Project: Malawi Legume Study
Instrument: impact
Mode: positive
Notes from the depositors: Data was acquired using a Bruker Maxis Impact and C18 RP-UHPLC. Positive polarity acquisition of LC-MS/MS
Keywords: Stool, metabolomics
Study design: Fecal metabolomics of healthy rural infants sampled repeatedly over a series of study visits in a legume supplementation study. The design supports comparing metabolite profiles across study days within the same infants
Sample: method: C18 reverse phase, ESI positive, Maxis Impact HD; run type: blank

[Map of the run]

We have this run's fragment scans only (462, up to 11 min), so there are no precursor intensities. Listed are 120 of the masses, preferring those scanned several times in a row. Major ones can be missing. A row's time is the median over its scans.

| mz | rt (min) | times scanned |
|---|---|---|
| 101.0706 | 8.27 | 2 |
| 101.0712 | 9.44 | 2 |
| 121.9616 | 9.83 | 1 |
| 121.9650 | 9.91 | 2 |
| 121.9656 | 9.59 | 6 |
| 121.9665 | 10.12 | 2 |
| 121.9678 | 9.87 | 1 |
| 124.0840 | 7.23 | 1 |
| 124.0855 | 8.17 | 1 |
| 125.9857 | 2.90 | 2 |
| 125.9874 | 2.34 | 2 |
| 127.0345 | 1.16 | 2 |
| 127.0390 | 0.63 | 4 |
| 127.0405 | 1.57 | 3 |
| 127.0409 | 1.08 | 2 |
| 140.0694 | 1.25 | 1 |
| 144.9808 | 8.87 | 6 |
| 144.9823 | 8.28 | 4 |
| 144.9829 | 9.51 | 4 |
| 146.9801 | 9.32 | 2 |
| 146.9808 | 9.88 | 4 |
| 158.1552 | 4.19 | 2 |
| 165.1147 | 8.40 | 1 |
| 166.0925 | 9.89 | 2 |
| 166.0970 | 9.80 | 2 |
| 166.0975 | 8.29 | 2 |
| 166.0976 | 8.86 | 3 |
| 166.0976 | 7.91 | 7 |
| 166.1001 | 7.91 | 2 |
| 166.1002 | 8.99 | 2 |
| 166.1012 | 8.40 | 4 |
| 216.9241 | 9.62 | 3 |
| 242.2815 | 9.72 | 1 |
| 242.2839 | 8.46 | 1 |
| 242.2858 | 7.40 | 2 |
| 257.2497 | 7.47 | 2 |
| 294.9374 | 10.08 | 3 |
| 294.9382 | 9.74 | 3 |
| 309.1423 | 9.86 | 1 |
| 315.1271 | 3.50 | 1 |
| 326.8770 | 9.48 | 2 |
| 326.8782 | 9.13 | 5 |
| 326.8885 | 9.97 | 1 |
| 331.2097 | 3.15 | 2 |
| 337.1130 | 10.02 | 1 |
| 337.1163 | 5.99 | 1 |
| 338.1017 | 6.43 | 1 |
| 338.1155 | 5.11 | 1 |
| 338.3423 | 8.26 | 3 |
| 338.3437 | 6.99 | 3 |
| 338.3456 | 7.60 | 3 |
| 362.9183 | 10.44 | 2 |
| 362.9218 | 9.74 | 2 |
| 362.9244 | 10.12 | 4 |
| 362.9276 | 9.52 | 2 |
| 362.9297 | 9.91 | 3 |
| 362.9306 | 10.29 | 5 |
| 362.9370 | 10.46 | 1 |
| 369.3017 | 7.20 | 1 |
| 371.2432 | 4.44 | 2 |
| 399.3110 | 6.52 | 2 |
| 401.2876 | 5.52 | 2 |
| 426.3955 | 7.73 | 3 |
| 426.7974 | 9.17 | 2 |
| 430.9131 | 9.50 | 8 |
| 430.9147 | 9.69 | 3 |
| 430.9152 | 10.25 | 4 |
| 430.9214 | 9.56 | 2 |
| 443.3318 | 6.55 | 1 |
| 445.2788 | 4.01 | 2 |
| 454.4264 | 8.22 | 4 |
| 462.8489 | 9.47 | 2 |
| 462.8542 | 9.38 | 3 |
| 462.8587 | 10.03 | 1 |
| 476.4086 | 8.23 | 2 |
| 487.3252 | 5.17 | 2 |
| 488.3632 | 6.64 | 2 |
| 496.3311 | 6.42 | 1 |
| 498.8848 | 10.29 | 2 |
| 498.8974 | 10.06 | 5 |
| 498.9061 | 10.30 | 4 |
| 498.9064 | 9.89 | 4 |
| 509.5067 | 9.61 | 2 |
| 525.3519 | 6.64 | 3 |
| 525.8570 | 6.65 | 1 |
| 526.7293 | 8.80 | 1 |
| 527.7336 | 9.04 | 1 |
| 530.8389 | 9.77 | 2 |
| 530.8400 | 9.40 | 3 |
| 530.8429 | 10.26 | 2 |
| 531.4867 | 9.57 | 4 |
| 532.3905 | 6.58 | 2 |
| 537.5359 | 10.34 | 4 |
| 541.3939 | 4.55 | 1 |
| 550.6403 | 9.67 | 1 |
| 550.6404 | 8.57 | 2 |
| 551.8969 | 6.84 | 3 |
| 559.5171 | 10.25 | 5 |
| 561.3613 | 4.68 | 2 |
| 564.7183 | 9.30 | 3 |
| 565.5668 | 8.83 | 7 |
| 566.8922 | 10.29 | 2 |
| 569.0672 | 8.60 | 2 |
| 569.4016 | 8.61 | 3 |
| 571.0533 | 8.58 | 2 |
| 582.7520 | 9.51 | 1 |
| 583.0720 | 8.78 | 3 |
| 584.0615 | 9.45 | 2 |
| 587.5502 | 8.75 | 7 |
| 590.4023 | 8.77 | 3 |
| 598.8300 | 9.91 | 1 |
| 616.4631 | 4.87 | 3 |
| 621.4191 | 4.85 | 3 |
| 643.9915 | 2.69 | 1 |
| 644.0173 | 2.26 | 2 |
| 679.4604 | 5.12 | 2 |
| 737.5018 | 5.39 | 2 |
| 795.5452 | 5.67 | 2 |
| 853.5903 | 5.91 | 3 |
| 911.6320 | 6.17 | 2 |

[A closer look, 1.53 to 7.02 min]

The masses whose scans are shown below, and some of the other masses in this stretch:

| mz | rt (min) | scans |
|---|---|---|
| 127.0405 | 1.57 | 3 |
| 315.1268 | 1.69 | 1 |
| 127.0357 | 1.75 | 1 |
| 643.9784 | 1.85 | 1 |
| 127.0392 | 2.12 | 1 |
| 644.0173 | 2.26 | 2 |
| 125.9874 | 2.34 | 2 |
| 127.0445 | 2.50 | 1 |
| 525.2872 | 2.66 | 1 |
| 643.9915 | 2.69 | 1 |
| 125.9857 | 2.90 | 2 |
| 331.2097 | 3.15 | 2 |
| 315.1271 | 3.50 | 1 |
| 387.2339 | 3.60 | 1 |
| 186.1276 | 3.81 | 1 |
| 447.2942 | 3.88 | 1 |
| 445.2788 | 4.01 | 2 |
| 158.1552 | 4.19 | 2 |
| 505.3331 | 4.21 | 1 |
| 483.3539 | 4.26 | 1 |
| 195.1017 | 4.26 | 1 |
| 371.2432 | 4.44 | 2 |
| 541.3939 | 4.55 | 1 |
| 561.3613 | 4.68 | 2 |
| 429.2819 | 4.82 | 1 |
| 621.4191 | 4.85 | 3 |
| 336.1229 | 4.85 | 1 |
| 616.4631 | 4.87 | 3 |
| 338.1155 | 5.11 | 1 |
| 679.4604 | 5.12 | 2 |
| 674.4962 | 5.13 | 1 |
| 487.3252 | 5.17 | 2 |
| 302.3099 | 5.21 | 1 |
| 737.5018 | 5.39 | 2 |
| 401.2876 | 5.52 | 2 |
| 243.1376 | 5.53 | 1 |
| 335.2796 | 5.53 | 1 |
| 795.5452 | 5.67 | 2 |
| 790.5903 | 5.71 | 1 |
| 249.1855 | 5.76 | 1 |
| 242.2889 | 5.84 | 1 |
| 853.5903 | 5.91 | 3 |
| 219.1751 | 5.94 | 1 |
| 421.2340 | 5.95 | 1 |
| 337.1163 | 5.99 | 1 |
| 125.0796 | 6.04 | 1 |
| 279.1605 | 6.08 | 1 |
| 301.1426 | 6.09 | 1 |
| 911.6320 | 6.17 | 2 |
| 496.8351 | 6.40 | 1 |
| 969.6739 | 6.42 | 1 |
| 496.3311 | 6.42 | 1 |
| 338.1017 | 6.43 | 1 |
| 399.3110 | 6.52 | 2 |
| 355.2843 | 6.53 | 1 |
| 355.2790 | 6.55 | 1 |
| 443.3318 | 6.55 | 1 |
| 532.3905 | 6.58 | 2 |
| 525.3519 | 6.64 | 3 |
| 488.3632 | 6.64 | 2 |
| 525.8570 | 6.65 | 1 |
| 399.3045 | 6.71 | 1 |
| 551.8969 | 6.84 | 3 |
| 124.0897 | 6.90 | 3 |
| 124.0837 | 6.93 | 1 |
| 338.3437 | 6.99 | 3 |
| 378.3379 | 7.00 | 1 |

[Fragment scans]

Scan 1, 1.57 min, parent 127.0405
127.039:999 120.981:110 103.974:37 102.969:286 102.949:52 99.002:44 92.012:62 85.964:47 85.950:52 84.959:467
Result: Likely inorganic or metal-containing ion.

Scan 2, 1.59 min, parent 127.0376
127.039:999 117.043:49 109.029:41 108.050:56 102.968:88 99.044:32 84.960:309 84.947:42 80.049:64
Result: Likely inorganic or metal-containing ion. This scan alone may not settle the call.

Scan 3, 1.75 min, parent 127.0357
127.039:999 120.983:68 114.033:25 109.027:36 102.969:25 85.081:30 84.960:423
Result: Likely inorganic or metal-containing ion.

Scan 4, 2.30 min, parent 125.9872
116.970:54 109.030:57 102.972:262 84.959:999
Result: Likely inorganic or metal-containing ion.

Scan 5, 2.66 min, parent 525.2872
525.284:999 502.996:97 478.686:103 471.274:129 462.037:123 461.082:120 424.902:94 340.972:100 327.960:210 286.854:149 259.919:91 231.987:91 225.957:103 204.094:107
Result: Ion formula probably C22H46NaO12+. Another ion of the same compound would help confirm this.

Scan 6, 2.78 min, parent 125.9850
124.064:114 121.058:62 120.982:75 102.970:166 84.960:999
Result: Probably not a sample metabolite as such: calcium adduct ion, CaC3H4NO2+.

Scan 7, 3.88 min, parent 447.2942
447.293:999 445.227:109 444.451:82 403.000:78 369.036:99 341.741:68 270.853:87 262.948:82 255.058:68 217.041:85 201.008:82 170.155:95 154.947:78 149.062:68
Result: Ion formula probably C21H44NaO8+. Another ion of the same compound would help confirm this.

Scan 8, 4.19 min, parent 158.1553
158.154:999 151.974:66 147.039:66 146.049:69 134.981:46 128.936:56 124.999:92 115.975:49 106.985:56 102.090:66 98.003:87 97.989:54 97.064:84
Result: Ion formula probably C9H20NO+. This scan alone may not settle the call.

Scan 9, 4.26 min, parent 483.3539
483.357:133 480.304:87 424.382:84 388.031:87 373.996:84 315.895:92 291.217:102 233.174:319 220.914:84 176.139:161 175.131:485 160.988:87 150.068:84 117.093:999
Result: Ion formula C24H51O9+; adduct and structure open.

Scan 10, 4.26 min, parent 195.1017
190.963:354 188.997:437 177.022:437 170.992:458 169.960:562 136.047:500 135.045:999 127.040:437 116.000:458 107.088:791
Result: Ion formula probably C11H15O3+.

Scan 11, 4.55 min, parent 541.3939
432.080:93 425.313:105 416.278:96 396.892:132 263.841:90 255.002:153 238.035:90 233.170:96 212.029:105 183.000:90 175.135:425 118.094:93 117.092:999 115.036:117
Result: [M+H]+ of C27H56O10, probably PPG (9), CC(O)COC(C)COC(C)COC(C)COC(C)COC(C)COC(C)COC(C)COC(C)CO.
Structure candidates for C27H56O10 [M+H]+, most likely first:
- 0.85 PPG (9), CC(O)COC(C)COC(C)COC(C)COC(C)COC(C)COC(C)COC(C)COC(C)CO
- 0.15 other
Peak assignments:
- 117.092 C6H13O2+
- 425.313 C21H45O8+

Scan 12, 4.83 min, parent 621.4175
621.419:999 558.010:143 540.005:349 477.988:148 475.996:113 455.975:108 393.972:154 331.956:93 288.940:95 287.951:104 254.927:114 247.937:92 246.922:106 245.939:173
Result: Ion formula C30H62NaO11+; adduct and structure open. Another ion of the same compound would help confirm this. Much of the strong signal is not assigned to this ion.

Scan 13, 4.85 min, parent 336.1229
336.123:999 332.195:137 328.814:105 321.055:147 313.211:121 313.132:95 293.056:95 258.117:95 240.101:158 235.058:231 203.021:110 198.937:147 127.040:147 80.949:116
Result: Ion formula probably C18H19NNaO4+. Another ion of the same compound would help confirm this.

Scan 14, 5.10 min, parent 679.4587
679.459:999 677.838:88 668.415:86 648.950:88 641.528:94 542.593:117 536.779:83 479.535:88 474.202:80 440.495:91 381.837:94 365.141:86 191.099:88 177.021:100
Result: Ion formula probably C33H68NaO12+. Another ion of the same compound would help confirm this.

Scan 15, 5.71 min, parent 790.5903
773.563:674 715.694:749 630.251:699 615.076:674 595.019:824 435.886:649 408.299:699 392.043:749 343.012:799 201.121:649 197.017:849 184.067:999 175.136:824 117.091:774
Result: Ion formula probably C39H84NO14+. Another ion of the same compound would help confirm this. Much of the strong signal is not assigned to this ion.

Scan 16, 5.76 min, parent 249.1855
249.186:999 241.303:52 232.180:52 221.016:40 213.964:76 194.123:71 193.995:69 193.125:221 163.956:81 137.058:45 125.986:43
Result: Ion formula probably C16H25O2+. This scan alone may not settle the call.

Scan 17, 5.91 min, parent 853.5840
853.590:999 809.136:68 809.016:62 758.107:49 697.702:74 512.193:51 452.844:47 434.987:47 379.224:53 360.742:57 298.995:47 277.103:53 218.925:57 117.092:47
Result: Ion formula probably C42H86NaO15+. Another ion of the same compound would help confirm this.

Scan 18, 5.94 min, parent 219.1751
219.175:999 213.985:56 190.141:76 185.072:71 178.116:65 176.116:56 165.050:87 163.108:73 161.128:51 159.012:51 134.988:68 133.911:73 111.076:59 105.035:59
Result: Ion formula probably C15H23O+. This scan alone may not settle the call.

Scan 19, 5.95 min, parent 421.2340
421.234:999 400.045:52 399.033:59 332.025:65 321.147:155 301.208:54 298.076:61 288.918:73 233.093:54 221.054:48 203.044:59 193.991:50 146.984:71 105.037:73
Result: Ion formula probably C18H39NaO7P+.

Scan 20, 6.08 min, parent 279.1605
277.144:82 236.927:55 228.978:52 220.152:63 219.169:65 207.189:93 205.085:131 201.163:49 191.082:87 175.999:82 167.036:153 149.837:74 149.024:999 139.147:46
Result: Likely formula C16H22O4 ([M+H]+, ion C16H23O4+).
Structure candidates for C16H22O4 [M+H]+, most likely first:
- 0.11 Dibutyl phthalate, CCCCOC(=O)c1ccccc1C(=O)OCCCC
- 0.04 Diisobutyl phthalate, CC(C)COC(=O)c1ccccc1C(=O)OCC(C)C
- 0.85 other
Peak assignments:
- 139.147 C10H19+
- 149.024 C8H5O3+
- 201.163 C15H21+ loss of CH2O4
- 205.085 C12H13O3+ loss of C4H10O

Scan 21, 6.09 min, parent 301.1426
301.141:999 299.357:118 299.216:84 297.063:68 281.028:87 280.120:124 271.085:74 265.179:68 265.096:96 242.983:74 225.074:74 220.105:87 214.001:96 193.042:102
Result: Elutes with scan 20, and the two masses fit one molecule, C16H22O4, as [M+H]+ there and [M+Na]+ here. The ion is then C16H22NaO4+.

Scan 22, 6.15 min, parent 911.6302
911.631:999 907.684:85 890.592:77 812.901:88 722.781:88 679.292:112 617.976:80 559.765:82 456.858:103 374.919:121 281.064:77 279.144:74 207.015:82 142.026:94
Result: Ion formula probably C45H92NaO16+. Another ion of the same compound would help confirm this.

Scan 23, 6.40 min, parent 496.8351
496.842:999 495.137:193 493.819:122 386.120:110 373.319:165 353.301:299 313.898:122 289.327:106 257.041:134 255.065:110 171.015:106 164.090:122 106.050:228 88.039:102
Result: No confident formula. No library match.

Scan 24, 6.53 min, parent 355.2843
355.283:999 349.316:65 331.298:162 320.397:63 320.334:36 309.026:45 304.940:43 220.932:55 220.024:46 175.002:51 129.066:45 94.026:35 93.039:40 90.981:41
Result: Ion formula probably C21H39O4+. This scan alone may not settle the call.

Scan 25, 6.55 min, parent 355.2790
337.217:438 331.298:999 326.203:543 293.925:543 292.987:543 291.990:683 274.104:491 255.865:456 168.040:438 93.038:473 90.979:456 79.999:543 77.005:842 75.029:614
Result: Ion formula probably C19H40NaO4+. Another ion of the same compound would help confirm this.

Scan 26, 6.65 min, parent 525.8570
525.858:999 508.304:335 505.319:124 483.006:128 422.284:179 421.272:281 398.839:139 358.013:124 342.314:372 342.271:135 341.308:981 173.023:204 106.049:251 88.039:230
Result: No confident formula. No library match.

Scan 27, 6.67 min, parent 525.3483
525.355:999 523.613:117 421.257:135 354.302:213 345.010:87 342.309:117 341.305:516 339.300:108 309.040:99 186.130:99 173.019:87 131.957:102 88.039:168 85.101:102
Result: No confident formula. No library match.

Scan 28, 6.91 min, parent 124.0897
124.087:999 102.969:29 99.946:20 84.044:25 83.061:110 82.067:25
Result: No confident formula. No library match.

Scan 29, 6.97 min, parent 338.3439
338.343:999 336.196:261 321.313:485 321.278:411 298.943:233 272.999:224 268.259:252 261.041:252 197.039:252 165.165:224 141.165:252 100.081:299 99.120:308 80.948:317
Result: Ion formula probably C22H44NO+. This scan alone may not settle the call.

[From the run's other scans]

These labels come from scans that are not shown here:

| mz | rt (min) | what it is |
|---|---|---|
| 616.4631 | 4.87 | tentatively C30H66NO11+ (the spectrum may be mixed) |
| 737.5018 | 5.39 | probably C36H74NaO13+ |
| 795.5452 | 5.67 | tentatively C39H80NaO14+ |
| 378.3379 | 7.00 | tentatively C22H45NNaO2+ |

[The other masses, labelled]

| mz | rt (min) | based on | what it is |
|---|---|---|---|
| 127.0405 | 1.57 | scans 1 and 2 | probably an inorganic or metal-containing ion |
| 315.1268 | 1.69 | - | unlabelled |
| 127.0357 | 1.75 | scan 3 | probably an inorganic or metal-containing ion |
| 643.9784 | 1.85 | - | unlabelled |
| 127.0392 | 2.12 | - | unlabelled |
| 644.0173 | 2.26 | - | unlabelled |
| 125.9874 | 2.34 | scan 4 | probably an inorganic or metal-containing ion |
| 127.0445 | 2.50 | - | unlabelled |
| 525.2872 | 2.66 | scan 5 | tentatively C22H46NaO12+ |
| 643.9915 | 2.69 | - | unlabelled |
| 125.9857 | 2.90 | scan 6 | probably a calcium adduct ion |
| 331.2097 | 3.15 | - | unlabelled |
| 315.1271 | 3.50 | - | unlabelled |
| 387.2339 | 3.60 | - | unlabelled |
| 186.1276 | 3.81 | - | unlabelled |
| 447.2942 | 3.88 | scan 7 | tentatively C21H44NaO8+ |
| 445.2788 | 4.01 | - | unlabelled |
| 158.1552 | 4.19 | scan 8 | tentatively C9H20NO+ |
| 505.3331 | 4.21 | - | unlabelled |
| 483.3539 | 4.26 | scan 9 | probably C24H51O9+ |
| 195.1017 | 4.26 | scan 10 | tentatively C11H15O3+ |
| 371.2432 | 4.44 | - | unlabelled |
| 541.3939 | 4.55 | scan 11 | likely PPG (9), C27H56O10 [M+H]+, usually a lab contaminant |
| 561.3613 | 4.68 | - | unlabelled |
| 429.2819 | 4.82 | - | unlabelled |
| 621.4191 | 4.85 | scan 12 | probably C30H62NaO11+ (the spectrum may be mixed) |
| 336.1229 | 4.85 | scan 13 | tentatively C18H19NNaO4+ |
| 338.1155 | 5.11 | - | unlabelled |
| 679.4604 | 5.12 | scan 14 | tentatively C33H68NaO12+ |
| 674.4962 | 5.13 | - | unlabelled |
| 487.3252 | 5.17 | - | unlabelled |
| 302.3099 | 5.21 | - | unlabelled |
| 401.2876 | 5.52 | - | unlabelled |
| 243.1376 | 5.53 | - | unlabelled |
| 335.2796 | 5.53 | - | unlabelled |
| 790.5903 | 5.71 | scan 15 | tentatively C39H84NO14+ (the spectrum may be mixed) |
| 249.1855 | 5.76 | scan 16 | tentatively C16H25O2+ |
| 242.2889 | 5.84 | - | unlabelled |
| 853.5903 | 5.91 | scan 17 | tentatively C42H86NaO15+ |
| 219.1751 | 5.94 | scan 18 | tentatively C15H23O+ |
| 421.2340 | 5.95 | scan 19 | tentatively C18H39NaO7P+ |
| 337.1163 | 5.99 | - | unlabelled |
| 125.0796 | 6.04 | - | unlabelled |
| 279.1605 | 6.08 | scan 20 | probably C16H22O4 [M+H]+ |
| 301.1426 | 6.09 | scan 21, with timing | probably [M+Na]+ of the molecule that gives 279.1605 (C16H22O4) |
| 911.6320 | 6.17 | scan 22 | tentatively C45H92NaO16+ |
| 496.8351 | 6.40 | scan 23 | unlabelled |
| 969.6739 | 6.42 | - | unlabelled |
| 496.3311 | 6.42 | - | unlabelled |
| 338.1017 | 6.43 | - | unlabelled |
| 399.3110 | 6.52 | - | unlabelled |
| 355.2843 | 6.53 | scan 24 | tentatively C21H39O4+ |
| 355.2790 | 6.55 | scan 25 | tentatively C19H40NaO4+ |
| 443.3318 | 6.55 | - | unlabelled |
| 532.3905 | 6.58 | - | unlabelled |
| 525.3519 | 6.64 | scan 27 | unlabelled |
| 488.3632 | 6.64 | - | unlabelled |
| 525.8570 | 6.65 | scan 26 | unlabelled |
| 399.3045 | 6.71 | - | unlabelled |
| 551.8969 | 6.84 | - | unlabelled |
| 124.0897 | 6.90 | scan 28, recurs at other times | unlabelled (perhaps background, or a peak's tail) |
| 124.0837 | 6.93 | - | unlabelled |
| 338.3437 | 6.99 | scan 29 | tentatively C22H44NO+ |

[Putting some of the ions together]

- At 6.08 min, 2 masses probably come from one molecule, C16H22O4: 279.1605 [M+H]+ and 301.1426 [M+Na]+.